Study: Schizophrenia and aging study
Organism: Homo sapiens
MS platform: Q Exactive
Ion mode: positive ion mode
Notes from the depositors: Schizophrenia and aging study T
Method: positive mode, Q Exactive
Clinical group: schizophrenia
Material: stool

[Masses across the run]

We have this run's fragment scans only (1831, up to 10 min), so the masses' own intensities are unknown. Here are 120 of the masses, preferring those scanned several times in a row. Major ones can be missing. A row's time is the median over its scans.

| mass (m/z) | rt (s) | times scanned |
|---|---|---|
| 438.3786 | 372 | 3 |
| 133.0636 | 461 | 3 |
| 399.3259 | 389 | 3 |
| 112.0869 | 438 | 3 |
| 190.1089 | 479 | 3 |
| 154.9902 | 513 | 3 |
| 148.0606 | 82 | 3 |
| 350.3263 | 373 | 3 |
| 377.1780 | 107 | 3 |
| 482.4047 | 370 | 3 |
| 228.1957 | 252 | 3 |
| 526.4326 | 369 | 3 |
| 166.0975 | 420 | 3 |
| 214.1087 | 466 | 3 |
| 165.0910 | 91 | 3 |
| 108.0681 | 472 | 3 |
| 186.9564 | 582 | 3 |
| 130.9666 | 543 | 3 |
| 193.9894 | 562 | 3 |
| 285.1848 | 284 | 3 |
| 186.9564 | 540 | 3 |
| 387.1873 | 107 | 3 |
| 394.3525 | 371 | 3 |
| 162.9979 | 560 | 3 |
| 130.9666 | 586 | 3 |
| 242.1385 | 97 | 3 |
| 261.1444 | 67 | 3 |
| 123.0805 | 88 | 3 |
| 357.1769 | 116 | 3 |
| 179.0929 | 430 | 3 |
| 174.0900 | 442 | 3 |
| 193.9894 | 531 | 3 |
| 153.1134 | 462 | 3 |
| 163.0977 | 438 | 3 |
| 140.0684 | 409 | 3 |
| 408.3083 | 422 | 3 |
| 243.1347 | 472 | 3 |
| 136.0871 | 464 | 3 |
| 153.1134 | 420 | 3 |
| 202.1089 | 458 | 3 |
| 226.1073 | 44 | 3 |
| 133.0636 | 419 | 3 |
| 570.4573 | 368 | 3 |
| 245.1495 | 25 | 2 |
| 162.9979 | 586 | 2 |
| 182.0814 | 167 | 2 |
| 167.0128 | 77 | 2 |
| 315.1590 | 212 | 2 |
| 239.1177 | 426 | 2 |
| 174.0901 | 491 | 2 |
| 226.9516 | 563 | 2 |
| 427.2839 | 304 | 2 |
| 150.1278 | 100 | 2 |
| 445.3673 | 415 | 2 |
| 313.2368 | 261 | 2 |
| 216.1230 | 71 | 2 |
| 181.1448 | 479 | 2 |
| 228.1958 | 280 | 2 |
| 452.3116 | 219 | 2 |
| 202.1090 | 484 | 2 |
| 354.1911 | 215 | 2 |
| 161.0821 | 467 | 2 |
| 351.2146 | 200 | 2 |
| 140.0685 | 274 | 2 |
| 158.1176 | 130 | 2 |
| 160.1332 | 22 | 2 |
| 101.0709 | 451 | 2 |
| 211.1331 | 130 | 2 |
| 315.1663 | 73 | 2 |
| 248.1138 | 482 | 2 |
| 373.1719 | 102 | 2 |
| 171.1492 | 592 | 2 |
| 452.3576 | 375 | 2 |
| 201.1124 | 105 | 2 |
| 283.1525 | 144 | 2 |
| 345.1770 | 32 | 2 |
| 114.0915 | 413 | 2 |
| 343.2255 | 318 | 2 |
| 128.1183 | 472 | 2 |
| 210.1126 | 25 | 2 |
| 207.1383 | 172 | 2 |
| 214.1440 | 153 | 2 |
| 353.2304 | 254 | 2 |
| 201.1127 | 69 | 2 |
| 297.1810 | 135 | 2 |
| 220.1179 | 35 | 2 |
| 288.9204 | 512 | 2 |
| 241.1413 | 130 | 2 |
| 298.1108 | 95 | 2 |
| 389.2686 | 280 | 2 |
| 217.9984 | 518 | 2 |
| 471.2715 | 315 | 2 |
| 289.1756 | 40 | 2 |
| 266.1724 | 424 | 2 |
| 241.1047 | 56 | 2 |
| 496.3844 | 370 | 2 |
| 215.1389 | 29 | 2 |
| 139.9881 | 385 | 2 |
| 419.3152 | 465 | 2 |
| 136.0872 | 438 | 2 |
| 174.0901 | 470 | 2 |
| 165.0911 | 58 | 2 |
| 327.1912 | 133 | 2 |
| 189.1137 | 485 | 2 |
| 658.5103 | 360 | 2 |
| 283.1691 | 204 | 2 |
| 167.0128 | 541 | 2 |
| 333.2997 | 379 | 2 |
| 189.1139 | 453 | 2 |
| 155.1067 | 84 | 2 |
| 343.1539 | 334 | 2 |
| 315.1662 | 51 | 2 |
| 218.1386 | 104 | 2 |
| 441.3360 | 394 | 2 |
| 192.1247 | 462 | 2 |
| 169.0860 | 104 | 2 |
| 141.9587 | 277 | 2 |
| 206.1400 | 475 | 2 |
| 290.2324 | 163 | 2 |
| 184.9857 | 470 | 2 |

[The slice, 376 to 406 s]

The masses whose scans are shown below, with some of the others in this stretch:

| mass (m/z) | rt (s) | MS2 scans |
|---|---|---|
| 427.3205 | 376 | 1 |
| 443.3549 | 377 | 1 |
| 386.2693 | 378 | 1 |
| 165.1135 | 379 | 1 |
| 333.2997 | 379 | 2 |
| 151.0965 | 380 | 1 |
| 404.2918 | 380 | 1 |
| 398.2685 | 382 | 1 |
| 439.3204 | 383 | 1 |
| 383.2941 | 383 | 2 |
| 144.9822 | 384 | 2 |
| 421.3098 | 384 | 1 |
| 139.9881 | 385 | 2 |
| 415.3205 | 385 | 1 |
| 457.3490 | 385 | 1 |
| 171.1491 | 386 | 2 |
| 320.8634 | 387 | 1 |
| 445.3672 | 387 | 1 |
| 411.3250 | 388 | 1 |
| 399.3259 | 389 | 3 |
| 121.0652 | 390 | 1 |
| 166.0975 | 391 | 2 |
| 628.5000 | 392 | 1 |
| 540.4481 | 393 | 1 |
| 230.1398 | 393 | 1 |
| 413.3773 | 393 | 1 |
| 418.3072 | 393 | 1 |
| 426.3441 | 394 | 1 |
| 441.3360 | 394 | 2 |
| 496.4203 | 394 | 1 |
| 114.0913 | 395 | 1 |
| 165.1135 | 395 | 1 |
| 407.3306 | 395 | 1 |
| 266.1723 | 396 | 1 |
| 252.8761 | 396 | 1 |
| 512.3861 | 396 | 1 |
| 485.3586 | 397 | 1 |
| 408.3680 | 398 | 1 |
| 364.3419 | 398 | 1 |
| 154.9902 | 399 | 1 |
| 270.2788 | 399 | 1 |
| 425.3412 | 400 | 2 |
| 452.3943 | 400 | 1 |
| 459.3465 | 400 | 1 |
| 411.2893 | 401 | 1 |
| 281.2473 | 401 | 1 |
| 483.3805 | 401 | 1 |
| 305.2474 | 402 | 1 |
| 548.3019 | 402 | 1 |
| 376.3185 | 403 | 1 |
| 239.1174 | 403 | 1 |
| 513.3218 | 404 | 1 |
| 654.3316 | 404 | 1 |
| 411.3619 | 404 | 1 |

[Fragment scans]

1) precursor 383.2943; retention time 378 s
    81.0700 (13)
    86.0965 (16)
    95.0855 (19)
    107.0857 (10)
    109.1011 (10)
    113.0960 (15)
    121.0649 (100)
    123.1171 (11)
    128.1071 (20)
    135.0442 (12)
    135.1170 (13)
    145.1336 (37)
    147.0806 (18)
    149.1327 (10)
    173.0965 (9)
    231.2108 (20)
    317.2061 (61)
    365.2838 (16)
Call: Mass differences fit H2O to 365.2838. Low-mass fragments fit 149.1327 C11H17+, 145.1336 C7H17N2O+, 135.1170 C10H15+, 128.1071 C7H14NO+, 123.1171 C9H15+, 121.0649 C8H9O+, 113.0960 C7H13O+, 109.1011 C8H13+, 107.0857 C8H11+, 95.0855 C7H11+, 86.0965 C5H12N+, 81.0700 C6H9+. Commonly read as 86.0965 (leucine or isoleucine immonium), though other structures fit. No formula scored well. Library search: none.

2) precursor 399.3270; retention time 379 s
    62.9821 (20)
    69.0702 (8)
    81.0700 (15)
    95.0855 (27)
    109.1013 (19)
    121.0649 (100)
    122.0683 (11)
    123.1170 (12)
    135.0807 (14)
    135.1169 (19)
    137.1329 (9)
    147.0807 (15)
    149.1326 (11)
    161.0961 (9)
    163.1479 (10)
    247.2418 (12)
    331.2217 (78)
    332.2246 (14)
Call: C27H43O2+; most likely C27H42O2 as [M+H]+. No structure assigned. Confidence 0.82. Class: Steroids and steroid derivatives.
Peak assignments: m/z 69.0702 C5H9+ | m/z 81.0700 C6H9+ | m/z 95.0855 C7H11+ | m/z 109.1013 C8H13+ | m/z 121.0649 C8H9O+ | m/z 123.1170 C9H15+ | m/z 135.0807 C9H11O+ | m/z 135.1169 C10H15+ | m/z 137.1329 C10H17+ | m/z 147.0807 C10H11O+ | m/z 149.1326 C11H17+ | m/z 161.0961 C11H13O+ | m/z 163.1479 C12H19+ | m/z 247.2418 C18H31+
Possible structures for C27H42O2 [M+H]+ (probability): CC(C)CCCC(C)(O)C1CCC2C3CCC4=CC(=O)C=CC4(C)C3CCC21C (0.17) | 25-hydroxycholest-1,4-dien-3-one, CC(CCCC(C)(C)O)C1CCC2C3CCC4=CC(=O)C=CC4(C)C3CCC12C (0.06) | none of these (0.77)

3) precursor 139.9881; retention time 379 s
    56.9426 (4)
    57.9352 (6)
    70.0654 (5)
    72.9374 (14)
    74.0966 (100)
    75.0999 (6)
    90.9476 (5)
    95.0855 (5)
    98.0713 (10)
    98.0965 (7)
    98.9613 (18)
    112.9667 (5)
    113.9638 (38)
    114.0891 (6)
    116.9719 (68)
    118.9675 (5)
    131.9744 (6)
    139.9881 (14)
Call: Reads as inorganic or metal-containing ion. A better scan would help confirm this. Confidence 0.78.

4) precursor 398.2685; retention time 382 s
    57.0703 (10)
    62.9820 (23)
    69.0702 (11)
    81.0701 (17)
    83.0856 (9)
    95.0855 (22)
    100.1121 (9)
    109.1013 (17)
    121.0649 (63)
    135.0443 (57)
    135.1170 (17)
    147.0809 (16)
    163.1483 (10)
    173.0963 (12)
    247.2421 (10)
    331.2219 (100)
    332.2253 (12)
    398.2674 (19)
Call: The ion is C25H36NO3+. Confidence 0.98. Class: Benzodioxoles. A better scan would help confirm this.
Peak assignments: m/z 57.0703 C4H9+ | m/z 69.0702 C5H9+ | m/z 81.0701 C6H9+ | m/z 83.0856 C6H11+ | m/z 95.0855 C7H11+ | m/z 100.1121 C6H14N+ | m/z 109.1013 C8H13+ | m/z 121.0649 C8H9O+ | m/z 135.0443 C8H7O2+ | m/z 135.1170 C10H15+ | m/z 147.0809 C10H11O+ | m/z 163.1483 C12H19+ | m/z 173.0963 C12H13O+ | m/z 247.2421 C18H31+ | m/z 398.2674 precursor

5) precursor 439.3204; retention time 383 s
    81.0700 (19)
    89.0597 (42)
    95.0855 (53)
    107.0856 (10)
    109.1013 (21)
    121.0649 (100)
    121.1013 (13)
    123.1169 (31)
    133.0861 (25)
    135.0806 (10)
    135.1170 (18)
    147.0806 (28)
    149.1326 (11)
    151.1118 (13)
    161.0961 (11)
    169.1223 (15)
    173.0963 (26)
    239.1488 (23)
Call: C29H43O3+; most likely C29H42O3 as [M+H]+. No structure assigned. Confidence 0.92. Class: Steroids and steroid derivatives.
Peak assignments: m/z 81.0700 C6H9+ | m/z 95.0855 C7H11+ | m/z 107.0856 C8H11+ | m/z 109.1013 C8H13+ | m/z 121.0649 C8H9O+ | m/z 121.1013 C9H13+ | m/z 123.1169 C9H15+ | m/z 135.0806 C9H11O+ | m/z 135.1170 C10H15+ | m/z 147.0806 C10H11O+ | m/z 149.1326 C11H17+ | m/z 151.1118 C10H15O+ | m/z 161.0961 C11H13O+ | m/z 169.1223 C10H17O2+ | m/z 173.0963 C12H13O+

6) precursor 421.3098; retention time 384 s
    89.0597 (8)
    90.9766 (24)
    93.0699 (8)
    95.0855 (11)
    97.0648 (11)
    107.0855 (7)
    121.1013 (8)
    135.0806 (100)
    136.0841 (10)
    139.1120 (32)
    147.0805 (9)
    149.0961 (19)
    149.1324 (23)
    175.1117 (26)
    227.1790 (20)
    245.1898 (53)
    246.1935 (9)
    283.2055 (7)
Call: Tentative composition C29H41O2+. Confidence 0.81.
Peak assignments: m/z 93.0699 C7H9+ | m/z 95.0855 C7H11+ | m/z 97.0648 C6H9O+ | m/z 107.0855 C8H11+ | m/z 121.1013 C9H13+ | m/z 135.0806 C9H11O+ | m/z 139.1120 C9H15O+ | m/z 147.0805 C10H11O+ | m/z 149.0961 C10H13O+ | m/z 149.1324 C11H17+ | m/z 175.1117 C12H15O+ | m/z 227.1790 C17H23+ | m/z 245.1898 C17H25O+ | m/z 283.2055 C20H27O+

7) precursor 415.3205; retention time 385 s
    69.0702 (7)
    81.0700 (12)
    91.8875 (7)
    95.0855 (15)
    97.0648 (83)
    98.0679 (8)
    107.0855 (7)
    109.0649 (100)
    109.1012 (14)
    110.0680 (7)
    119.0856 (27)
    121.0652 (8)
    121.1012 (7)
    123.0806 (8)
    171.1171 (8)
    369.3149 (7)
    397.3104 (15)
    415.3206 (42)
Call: Tentatively Delta4-dafachronate, CC(CCCC(C)C1CCC2C3CCC4=CC(=O)CCC4(C)C3CCC12C)C(=O)O or a related isomer (C27H42O3, [M+H]+). Confidence 0.50. Class: Steroids and steroid derivatives.
Peak assignments: m/z 69.0702 C5H9+ | m/z 81.0700 C6H9+ | m/z 95.0855 C7H11+ | m/z 97.0648 C6H9O+ | m/z 107.0855 C8H11+ | m/z 109.0649 C7H9O+ | m/z 109.1012 C8H13+ | m/z 119.0856 C9H11+ | m/z 121.0652 C8H9O+ | m/z 121.1012 C9H13+ | m/z 123.0806 C8H11O+ | m/z 171.1171 C13H15+ | m/z 369.3149 C26H41O+ loss of CH2O2 | m/z 397.3104 C27H41O2+ loss of H2O | m/z 415.3206 precursor
Possible structures for C27H42O3 [M+H]+ (probability): Delta4-dafachronate, CC(CCCC(C)C1CCC2C3CCC4=CC(=O)CCC4(C)C3CCC12C)C(=O)O (0.35) | CC(C)CCCC(C(=O)O)C1CCC2C3CCC4=CC(=O)CCC4(C)C3CCC12C (in silico) (0.05) | none of these (0.60)

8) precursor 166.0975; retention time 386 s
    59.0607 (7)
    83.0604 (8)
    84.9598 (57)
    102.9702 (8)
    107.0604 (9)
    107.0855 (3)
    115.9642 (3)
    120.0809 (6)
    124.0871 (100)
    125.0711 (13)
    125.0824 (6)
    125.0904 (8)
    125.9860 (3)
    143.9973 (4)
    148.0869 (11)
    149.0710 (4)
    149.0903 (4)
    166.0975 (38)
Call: C8H12N3O+; most likely C8H11N3O as [M+H]+. No structure assigned. Confidence 0.86.
Peak assignments: m/z 59.0607 C2H7N2+ | m/z 83.0604 C4H7N2+ loss of C4H5NO | m/z 107.0604 C6H7N2+ loss of C2H5NO | m/z 124.0871 C6H10N3+ loss of C2H2O | m/z 125.0711 C6H9N2O+ loss of C2H3N | m/z 148.0869 C8H10N3+ loss of H2O | m/z 166.0975 precursor
Possible structures for C8H11N3O [M+H]+ (probability): N-(2,4-diaminophenyl)acetamide, CC(=O)Nc1ccc(N)cc1N (0.08) | CC(=O)Nc1cnc(C)nc1C (in silico) (0.05) | N-(2,5-dimethylpyrimidin-4-yl)acetamide, CC(=O)Nc1nc(C)ncc1C (in silico) (0.03) | none of these (0.84)

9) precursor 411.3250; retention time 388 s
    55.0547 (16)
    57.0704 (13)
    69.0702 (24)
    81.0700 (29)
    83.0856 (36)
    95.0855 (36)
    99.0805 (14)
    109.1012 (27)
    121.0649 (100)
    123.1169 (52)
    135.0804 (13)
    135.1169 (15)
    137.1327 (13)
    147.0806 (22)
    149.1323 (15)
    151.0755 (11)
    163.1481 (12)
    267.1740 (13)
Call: Tentative composition C28H43O2+. Confidence 0.53.
Peak assignments: m/z 55.0547 C4H7+ | m/z 57.0704 C4H9+ | m/z 69.0702 C5H9+ | m/z 81.0700 C6H9+ | m/z 83.0856 C6H11+ | m/z 95.0855 C7H11+ | m/z 99.0805 C6H11O+ | m/z 109.1012 C8H13+ | m/z 121.0649 C8H9O+ | m/z 123.1169 C9H15+ | m/z 135.0804 C9H11O+ | m/z 135.1169 C10H15+ | m/z 137.1327 C10H17+ | m/z 147.0806 C10H11O+ | m/z 149.1323 C11H17+ | m/z 151.0755 C9H11O2+ | m/z 163.1481 C12H19+ | m/z 267.1740 C19H23O+

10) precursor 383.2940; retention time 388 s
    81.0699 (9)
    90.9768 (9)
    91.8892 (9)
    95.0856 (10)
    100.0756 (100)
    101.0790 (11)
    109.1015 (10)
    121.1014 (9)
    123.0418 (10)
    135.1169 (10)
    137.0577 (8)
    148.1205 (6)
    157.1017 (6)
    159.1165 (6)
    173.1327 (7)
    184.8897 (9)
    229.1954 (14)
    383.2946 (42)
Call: The ion is C26H39O2+. A better scan would help confirm this. Some main peaks are unassigned, so the spectrum may be mixed.

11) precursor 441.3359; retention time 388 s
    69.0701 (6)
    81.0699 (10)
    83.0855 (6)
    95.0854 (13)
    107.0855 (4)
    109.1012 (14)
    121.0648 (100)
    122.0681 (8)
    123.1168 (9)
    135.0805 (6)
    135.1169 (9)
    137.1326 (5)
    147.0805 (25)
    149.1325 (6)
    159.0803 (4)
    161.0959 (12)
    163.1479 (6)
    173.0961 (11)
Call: C29H45O3+; most likely C29H44O3 as [M+H]+. No structure assigned. Confidence 0.94. Class: Steroids and steroid derivatives.
Peak assignments: m/z 69.0701 C5H9+ | m/z 81.0699 C6H9+ | m/z 83.0855 C6H11+ | m/z 95.0854 C7H11+ | m/z 107.0855 C8H11+ | m/z 109.1012 C8H13+ | m/z 121.0648 C8H9O+ | m/z 123.1168 C9H15+ | m/z 135.0805 C9H11O+ | m/z 135.1169 C10H15+ | m/z 137.1326 C10H17+ | m/z 147.0805 C10H11O+ | m/z 149.1325 C11H17+ | m/z 159.0803 C11H11O+ | m/z 161.0959 C11H13O+ | m/z 163.1479 C12H19+ | m/z 173.0961 C12H13O+

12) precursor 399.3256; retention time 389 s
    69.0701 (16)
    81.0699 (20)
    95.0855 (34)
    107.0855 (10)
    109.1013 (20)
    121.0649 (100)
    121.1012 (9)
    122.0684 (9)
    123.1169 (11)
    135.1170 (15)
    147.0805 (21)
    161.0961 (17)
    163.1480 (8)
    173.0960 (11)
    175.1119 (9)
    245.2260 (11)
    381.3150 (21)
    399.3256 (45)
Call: C27H43O2+; most likely C27H42O2 as [M+H]+. No structure assigned. Confidence 0.82. Class: Steroids and steroid derivatives.
Peak assignments: m/z 69.0701 C5H9+ | m/z 81.0699 C6H9+ | m/z 95.0855 C7H11+ | m/z 107.0855 C8H11+ | m/z 109.1013 C8H13+ | m/z 121.0649 C8H9O+ | m/z 121.1012 C9H13+ | m/z 123.1169 C9H15+ | m/z 135.1170 C10H15+ | m/z 147.0805 C10H11O+ | m/z 161.0961 C11H13O+ | m/z 163.1480 C12H19+ | m/z 173.0960 C12H13O+ | m/z 175.1119 C12H15O+ | m/z 245.2260 C18H29+ | m/z 381.3150 C27H41O+ loss of H2O | m/z 399.3256 precursor
Possible structures for C27H42O2 [M+H]+ (probability): CC(C)CCCC(C)(O)C1CCC2C3CCC4=CC(=O)C=CC4(C)C3CCC21C (0.17) | 25-hydroxycholest-1,4-dien-3-one, CC(CCCC(C)(C)O)C1CCC2C3CCC4=CC(=O)C=CC4(C)C3CCC12C (0.06) | none of these (0.77)

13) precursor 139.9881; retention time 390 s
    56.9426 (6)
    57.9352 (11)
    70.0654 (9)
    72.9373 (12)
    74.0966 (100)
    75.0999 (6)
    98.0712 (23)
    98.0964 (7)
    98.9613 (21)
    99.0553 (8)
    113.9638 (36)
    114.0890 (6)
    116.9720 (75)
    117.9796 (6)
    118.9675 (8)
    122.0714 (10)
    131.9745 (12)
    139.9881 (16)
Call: Reads as inorganic or metal-containing ion. A better scan would help confirm this. Confidence 0.78.

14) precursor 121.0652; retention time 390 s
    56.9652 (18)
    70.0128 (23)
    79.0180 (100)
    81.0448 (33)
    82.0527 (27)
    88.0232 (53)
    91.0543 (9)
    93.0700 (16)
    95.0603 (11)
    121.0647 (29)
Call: The ion is C8H9O+.

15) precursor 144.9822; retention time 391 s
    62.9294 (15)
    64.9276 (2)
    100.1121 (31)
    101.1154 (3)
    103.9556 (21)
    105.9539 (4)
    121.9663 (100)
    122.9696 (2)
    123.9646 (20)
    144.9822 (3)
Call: Reads as inorganic or metal-containing ion. Confidence 0.80.

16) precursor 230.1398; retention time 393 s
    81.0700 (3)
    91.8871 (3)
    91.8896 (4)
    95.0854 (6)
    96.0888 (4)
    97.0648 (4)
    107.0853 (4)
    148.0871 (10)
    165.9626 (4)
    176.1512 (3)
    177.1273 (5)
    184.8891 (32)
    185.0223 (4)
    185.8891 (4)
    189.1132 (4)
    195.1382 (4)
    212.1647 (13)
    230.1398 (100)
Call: Tentative composition C12H16N5+. This spectrum alone may not be enough to confirm it.

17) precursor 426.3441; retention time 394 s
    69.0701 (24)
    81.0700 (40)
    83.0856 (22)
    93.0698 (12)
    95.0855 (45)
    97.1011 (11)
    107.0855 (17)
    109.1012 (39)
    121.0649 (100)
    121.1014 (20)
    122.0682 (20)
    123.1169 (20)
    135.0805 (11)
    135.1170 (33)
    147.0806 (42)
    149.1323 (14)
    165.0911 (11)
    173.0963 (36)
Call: Low-mass fragments fit 165.0911 C10H13O2+, 149.1323 C11H17+, 135.1170 C10H15+, 135.0805 C9H11O+, 123.1169 C9H15+, 121.1014 C9H13+, 121.0649 C8H9O+, 109.1012 C8H13+, 107.0855 C8H11+, 97.1011 C7H13+, 95.0855 C7H11+, 93.0698 C7H9+, 83.0856 C6H11+, 81.0700 C6H9+, 69.0701 C5H9+. No formula scored well. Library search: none.

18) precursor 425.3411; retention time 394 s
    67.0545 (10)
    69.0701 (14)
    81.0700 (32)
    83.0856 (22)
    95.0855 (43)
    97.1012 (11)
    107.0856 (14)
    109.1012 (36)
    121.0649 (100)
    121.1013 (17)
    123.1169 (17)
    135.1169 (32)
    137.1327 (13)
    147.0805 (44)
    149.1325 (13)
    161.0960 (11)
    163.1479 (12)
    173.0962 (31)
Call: C29H45O2+; most likely C29H44O2 as [M+H]+. No structure assigned. Confidence 0.82. Class: Steroids and steroid derivatives.
Peak assignments: m/z 67.0545 C5H7+ | m/z 69.0701 C5H9+ | m/z 81.0700 C6H9+ | m/z 83.0856 C6H11+ | m/z 95.0855 C7H11+ | m/z 97.1012 C7H13+ | m/z 107.0856 C8H11+ | m/z 109.1012 C8H13+ | m/z 121.0649 C8H9O+ | m/z 121.1013 C9H13+ | m/z 123.1169 C9H15+ | m/z 135.1169 C10H15+ | m/z 137.1327 C10H17+ | m/z 147.0805 C10H11O+ | m/z 149.1325 C11H17+ | m/z 161.0960 C11H13O+ | m/z 163.1479 C12H19+ | m/z 173.0962 C12H13O+

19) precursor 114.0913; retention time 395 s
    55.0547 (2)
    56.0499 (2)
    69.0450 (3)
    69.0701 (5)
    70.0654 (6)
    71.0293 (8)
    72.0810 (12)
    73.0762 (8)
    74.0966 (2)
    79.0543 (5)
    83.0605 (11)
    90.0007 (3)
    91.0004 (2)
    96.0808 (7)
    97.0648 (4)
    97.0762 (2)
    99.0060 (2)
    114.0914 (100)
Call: The ion is C6H12NO+. Confidence 1.00.
Peak assignments: m/z 55.0547 C4H7+ loss of C2H5NO | m/z 56.0499 C3H6N+ loss of C3H6O | m/z 69.0701 C5H9+ loss of CH3NO | m/z 70.0654 C4H8N+ loss of C2H4O | m/z 72.0810 C4H10N+ loss of C2H2O | m/z 79.0543 C6H7+ loss of H2O + NH3 | m/z 96.0808 C6H10N+ loss of H2O | m/z 97.0648 C6H9O+ loss of NH3 | m/z 114.0914 precursor

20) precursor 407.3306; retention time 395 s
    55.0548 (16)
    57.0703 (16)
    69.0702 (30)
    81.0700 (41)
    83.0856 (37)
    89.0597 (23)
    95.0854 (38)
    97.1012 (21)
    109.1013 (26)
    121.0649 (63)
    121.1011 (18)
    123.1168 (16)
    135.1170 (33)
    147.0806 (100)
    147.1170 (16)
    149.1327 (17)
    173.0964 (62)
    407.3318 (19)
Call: Comes out with scan 18, and the two masses fit one molecule, C29H44O2, as [M+H]+ there and [M+H-H2O]+ here. The ion is then C29H43O+.
Peak assignments: m/z 55.0548 C4H7+ | m/z 57.0703 C4H9+ | m/z 69.0702 C5H9+ | m/z 81.0700 C6H9+ | m/z 83.0856 C6H11+ | m/z 95.0854 C7H11+ | m/z 97.1012 C7H13+ | m/z 109.1013 C8H13+ | m/z 121.0649 C8H9O+ | m/z 121.1011 C9H13+ | m/z 123.1168 C9H15+ | m/z 135.1170 C10H15+ | m/z 147.0806 C10H11O+ | m/z 147.1170 C11H15+ | m/z 149.1327 C11H17+ | m/z 173.0964 C12H13O+ | m/z 407.3318 precursor
Possible structures (probability): CCC(C=CC(C)C1CCC2C3C=CC4=CC(=O)C=CC4(C)C3CCC12C)C(C)C as [M+H]+ (0.08) | CCC(O)(C=CC(C)C1CCC2C3CCC4=CC(=O)C=CC4(C)C3CCC12C)C(C)C as [M+H-H2O]+ (in silico) (0.03) | none of these (0.89)

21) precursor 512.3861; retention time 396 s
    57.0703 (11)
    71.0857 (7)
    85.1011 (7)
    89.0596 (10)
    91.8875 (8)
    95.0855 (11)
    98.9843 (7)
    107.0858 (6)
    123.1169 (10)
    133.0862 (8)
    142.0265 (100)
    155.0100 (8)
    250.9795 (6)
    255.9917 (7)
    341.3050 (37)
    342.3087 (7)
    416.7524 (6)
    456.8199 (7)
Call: Low-mass fragments fit 133.0862 C6H13O3+, 123.1169 C9H15+, 107.0858 C8H11+, 95.0855 C7H11+, 89.0596 C4H9O2+, 85.1011 C6H13+, 71.0857 C5H11+, 57.0703 C4H9+. Candidate ion formulas, none certain: C29H55NO4P+, score 0.27. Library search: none.

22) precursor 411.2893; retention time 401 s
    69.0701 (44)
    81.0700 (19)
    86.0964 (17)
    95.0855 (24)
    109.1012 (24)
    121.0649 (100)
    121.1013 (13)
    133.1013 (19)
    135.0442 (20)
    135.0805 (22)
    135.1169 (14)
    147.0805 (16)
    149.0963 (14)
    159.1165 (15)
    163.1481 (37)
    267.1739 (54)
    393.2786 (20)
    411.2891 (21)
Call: Formula only (level 4): ion C27H39O3+; adduct uncertain.
Peak assignments: m/z 69.0701 C5H9+ | m/z 81.0700 C6H9+ | m/z 95.0855 C7H11+ | m/z 109.1012 C8H13+ | m/z 121.0649 C8H9O+ | m/z 121.1013 C9H13+ | m/z 133.1013 C10H13+ | m/z 135.0442 C8H7O2+ | m/z 135.0805 C9H11O+ | m/z 135.1169 C10H15+ | m/z 147.0805 C10H11O+ | m/z 149.0963 C10H13O+ | m/z 159.1165 C12H15+ | m/z 163.1481 C12H19+ | m/z 267.1739 C19H23O+ | m/z 393.2786 C27H37O2+ loss of H2O | m/z 411.2891 precursor

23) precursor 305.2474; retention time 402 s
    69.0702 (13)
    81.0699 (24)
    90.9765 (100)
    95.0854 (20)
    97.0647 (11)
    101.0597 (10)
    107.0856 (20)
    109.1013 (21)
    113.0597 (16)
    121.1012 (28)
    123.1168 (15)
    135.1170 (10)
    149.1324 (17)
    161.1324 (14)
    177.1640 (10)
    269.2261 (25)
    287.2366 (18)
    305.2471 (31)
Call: C20H33O2+; most likely C20H32O2 as [M+H]+. No structure assigned. Confidence 0.72.
Peak assignments: m/z 69.0702 C5H9+ | m/z 81.0699 C6H9+ | m/z 95.0854 C7H11+ | m/z 97.0647 C6H9O+ | m/z 101.0597 C5H9O2+ | m/z 107.0856 C8H11+ | m/z 109.1013 C8H13+ | m/z 113.0597 C6H9O2+ | m/z 121.1012 C9H13+ | m/z 123.1168 C9H15+ | m/z 135.1170 C10H15+ | m/z 149.1324 C11H17+ | m/z 161.1324 C12H17+ | m/z 177.1640 C13H21+ | m/z 269.2261 C20H29+ loss of 2 H2O | m/z 287.2366 C20H31O+ loss of H2O | m/z 305.2471 precursor

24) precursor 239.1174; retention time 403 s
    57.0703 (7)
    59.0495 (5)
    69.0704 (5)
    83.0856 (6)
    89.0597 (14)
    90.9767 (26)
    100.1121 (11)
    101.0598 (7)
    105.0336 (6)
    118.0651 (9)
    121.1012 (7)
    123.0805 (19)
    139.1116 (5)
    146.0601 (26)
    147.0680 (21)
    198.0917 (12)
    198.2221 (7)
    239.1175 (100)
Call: Tentative composition C15H15N2O+. This spectrum alone may not be enough to confirm it. Confidence 0.82.
Peak assignments: m/z 57.0703 C4H9+ | m/z 59.0495 C3H7O+ | m/z 69.0704 C5H9+ | m/z 105.0336 C7H5O+ | m/z 118.0651 C8H8N+ | m/z 123.0805 C8H11O+ | m/z 146.0601 C9H8NO+ loss of C6H7N | m/z 147.0680 C9H9NO+• | m/z 198.0917 C13H12NO+ loss of C2H3N | m/z 239.1175 precursor

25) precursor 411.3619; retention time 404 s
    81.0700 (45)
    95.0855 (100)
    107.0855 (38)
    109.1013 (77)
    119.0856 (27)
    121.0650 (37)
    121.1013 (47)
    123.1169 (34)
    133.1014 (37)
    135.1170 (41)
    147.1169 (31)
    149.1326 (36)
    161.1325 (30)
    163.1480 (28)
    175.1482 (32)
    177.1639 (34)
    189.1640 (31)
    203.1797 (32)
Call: Level 3: related to the [M+H-H2O]+ ion of 24(S)-hydroxycholesterol, CC(C)C(O)CCC(C)C1CCC2C3CC=C4CC(O)CCC4(C)C3CCC12C, with +C2H2 (+26.0157 Da). That gives C29H47O+. Reads as C2H2 more (two carbons and a double bond). The link is tentative.
Peak assignments: m/z 81.0700 C6H9+ | m/z 95.0855 C7H11+ | m/z 107.0855 C8H11+ | m/z 109.1013 C8H13+ | m/z 119.0856 C9H11+ | m/z 121.1013 C9H13+ | m/z 123.1169 C9H15+ | m/z 133.1014 C10H13+ | m/z 135.1170 C10H15+ | m/z 147.1169 C11H15+ | m/z 149.1326 C11H17+ | m/z 161.1325 C12H17+ | m/z 163.1480 C12H19+ | m/z 175.1482 C13H19+ | m/z 177.1639 C13H21+ | m/z 189.1640 C14H21+ | m/z 203.1797 C15H23+

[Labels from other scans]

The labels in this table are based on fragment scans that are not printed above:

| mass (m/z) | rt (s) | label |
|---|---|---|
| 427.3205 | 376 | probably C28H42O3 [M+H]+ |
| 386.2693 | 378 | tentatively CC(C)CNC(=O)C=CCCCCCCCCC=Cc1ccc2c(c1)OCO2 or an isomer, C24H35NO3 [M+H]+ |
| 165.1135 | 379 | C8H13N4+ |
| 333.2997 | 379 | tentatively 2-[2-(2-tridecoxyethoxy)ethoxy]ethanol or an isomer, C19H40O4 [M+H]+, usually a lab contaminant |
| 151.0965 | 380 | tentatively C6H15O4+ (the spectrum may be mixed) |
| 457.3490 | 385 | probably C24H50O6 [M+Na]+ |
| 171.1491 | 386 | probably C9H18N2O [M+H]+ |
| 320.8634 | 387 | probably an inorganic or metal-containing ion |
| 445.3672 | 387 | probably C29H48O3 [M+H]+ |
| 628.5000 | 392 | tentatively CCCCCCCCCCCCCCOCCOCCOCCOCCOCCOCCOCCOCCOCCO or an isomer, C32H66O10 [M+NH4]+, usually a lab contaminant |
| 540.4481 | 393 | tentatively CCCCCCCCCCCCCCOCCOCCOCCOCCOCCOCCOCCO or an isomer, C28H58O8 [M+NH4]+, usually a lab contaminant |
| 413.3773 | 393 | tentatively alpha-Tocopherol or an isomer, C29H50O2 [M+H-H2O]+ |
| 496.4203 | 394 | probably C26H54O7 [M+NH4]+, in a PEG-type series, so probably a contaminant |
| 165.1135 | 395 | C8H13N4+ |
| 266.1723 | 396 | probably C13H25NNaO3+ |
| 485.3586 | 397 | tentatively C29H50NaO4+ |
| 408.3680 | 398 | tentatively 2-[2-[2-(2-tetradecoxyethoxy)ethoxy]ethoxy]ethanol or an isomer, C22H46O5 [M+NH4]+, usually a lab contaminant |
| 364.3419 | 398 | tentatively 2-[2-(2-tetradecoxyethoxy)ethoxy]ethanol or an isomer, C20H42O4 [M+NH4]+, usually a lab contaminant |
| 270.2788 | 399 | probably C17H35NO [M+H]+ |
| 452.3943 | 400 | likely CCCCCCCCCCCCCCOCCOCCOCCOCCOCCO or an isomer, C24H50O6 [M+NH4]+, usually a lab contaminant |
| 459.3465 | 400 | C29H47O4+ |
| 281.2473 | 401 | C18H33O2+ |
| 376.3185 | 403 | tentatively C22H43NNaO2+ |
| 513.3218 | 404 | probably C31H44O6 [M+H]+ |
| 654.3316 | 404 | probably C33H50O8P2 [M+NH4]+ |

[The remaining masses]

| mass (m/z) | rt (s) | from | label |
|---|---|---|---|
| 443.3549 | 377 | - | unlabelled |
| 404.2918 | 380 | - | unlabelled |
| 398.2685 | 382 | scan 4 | probably C25H36NO3+ |
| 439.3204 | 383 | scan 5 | probably C29H42O3 [M+H]+ |
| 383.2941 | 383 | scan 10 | probably C26H39O2+ (the spectrum may be mixed) |
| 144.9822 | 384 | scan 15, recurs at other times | probably an inorganic or metal-containing ion (perhaps background, or a peak's tail) |
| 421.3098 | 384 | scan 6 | tentatively C29H41O2+ |
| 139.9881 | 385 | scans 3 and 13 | probably an inorganic or metal-containing ion |
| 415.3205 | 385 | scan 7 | tentatively Delta4-dafachronate or an isomer, C27H42O3 [M+H]+ |
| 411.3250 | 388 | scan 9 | tentatively C28H43O2+ |
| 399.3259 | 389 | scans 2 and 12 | probably C27H42O2 [M+H]+ |
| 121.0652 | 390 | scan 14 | probably C8H9O+ |
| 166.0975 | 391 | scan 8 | probably C8H11N3O [M+H]+ |
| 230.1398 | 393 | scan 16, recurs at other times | tentatively C12H16N5+ (perhaps background, or a peak's tail) |
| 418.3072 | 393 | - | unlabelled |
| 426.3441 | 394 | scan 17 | unlabelled |
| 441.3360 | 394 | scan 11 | probably C29H44O3 [M+H]+ |
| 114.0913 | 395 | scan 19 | C6H12NO+ |
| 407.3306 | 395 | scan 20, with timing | probably [M+H-H2O]+ of the molecule that gives 425.3412 (C29H44O2) |
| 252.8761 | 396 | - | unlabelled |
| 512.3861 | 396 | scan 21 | unlabelled |
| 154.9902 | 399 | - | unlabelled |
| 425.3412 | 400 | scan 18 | probably C29H44O2 [M+H]+ |
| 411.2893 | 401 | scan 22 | C27H39O3+ |
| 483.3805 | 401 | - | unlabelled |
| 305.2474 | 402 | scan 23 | probably C20H32O2 [M+H]+ |
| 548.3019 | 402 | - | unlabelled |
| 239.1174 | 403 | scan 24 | tentatively C15H15N2O+ |
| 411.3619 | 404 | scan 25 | C29H47O+ |

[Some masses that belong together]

- At 400 s, 2 masses probably come from one molecule, C29H44O2: 425.3412 [M+H]+ and 407.3306 [M+H-H2O]+.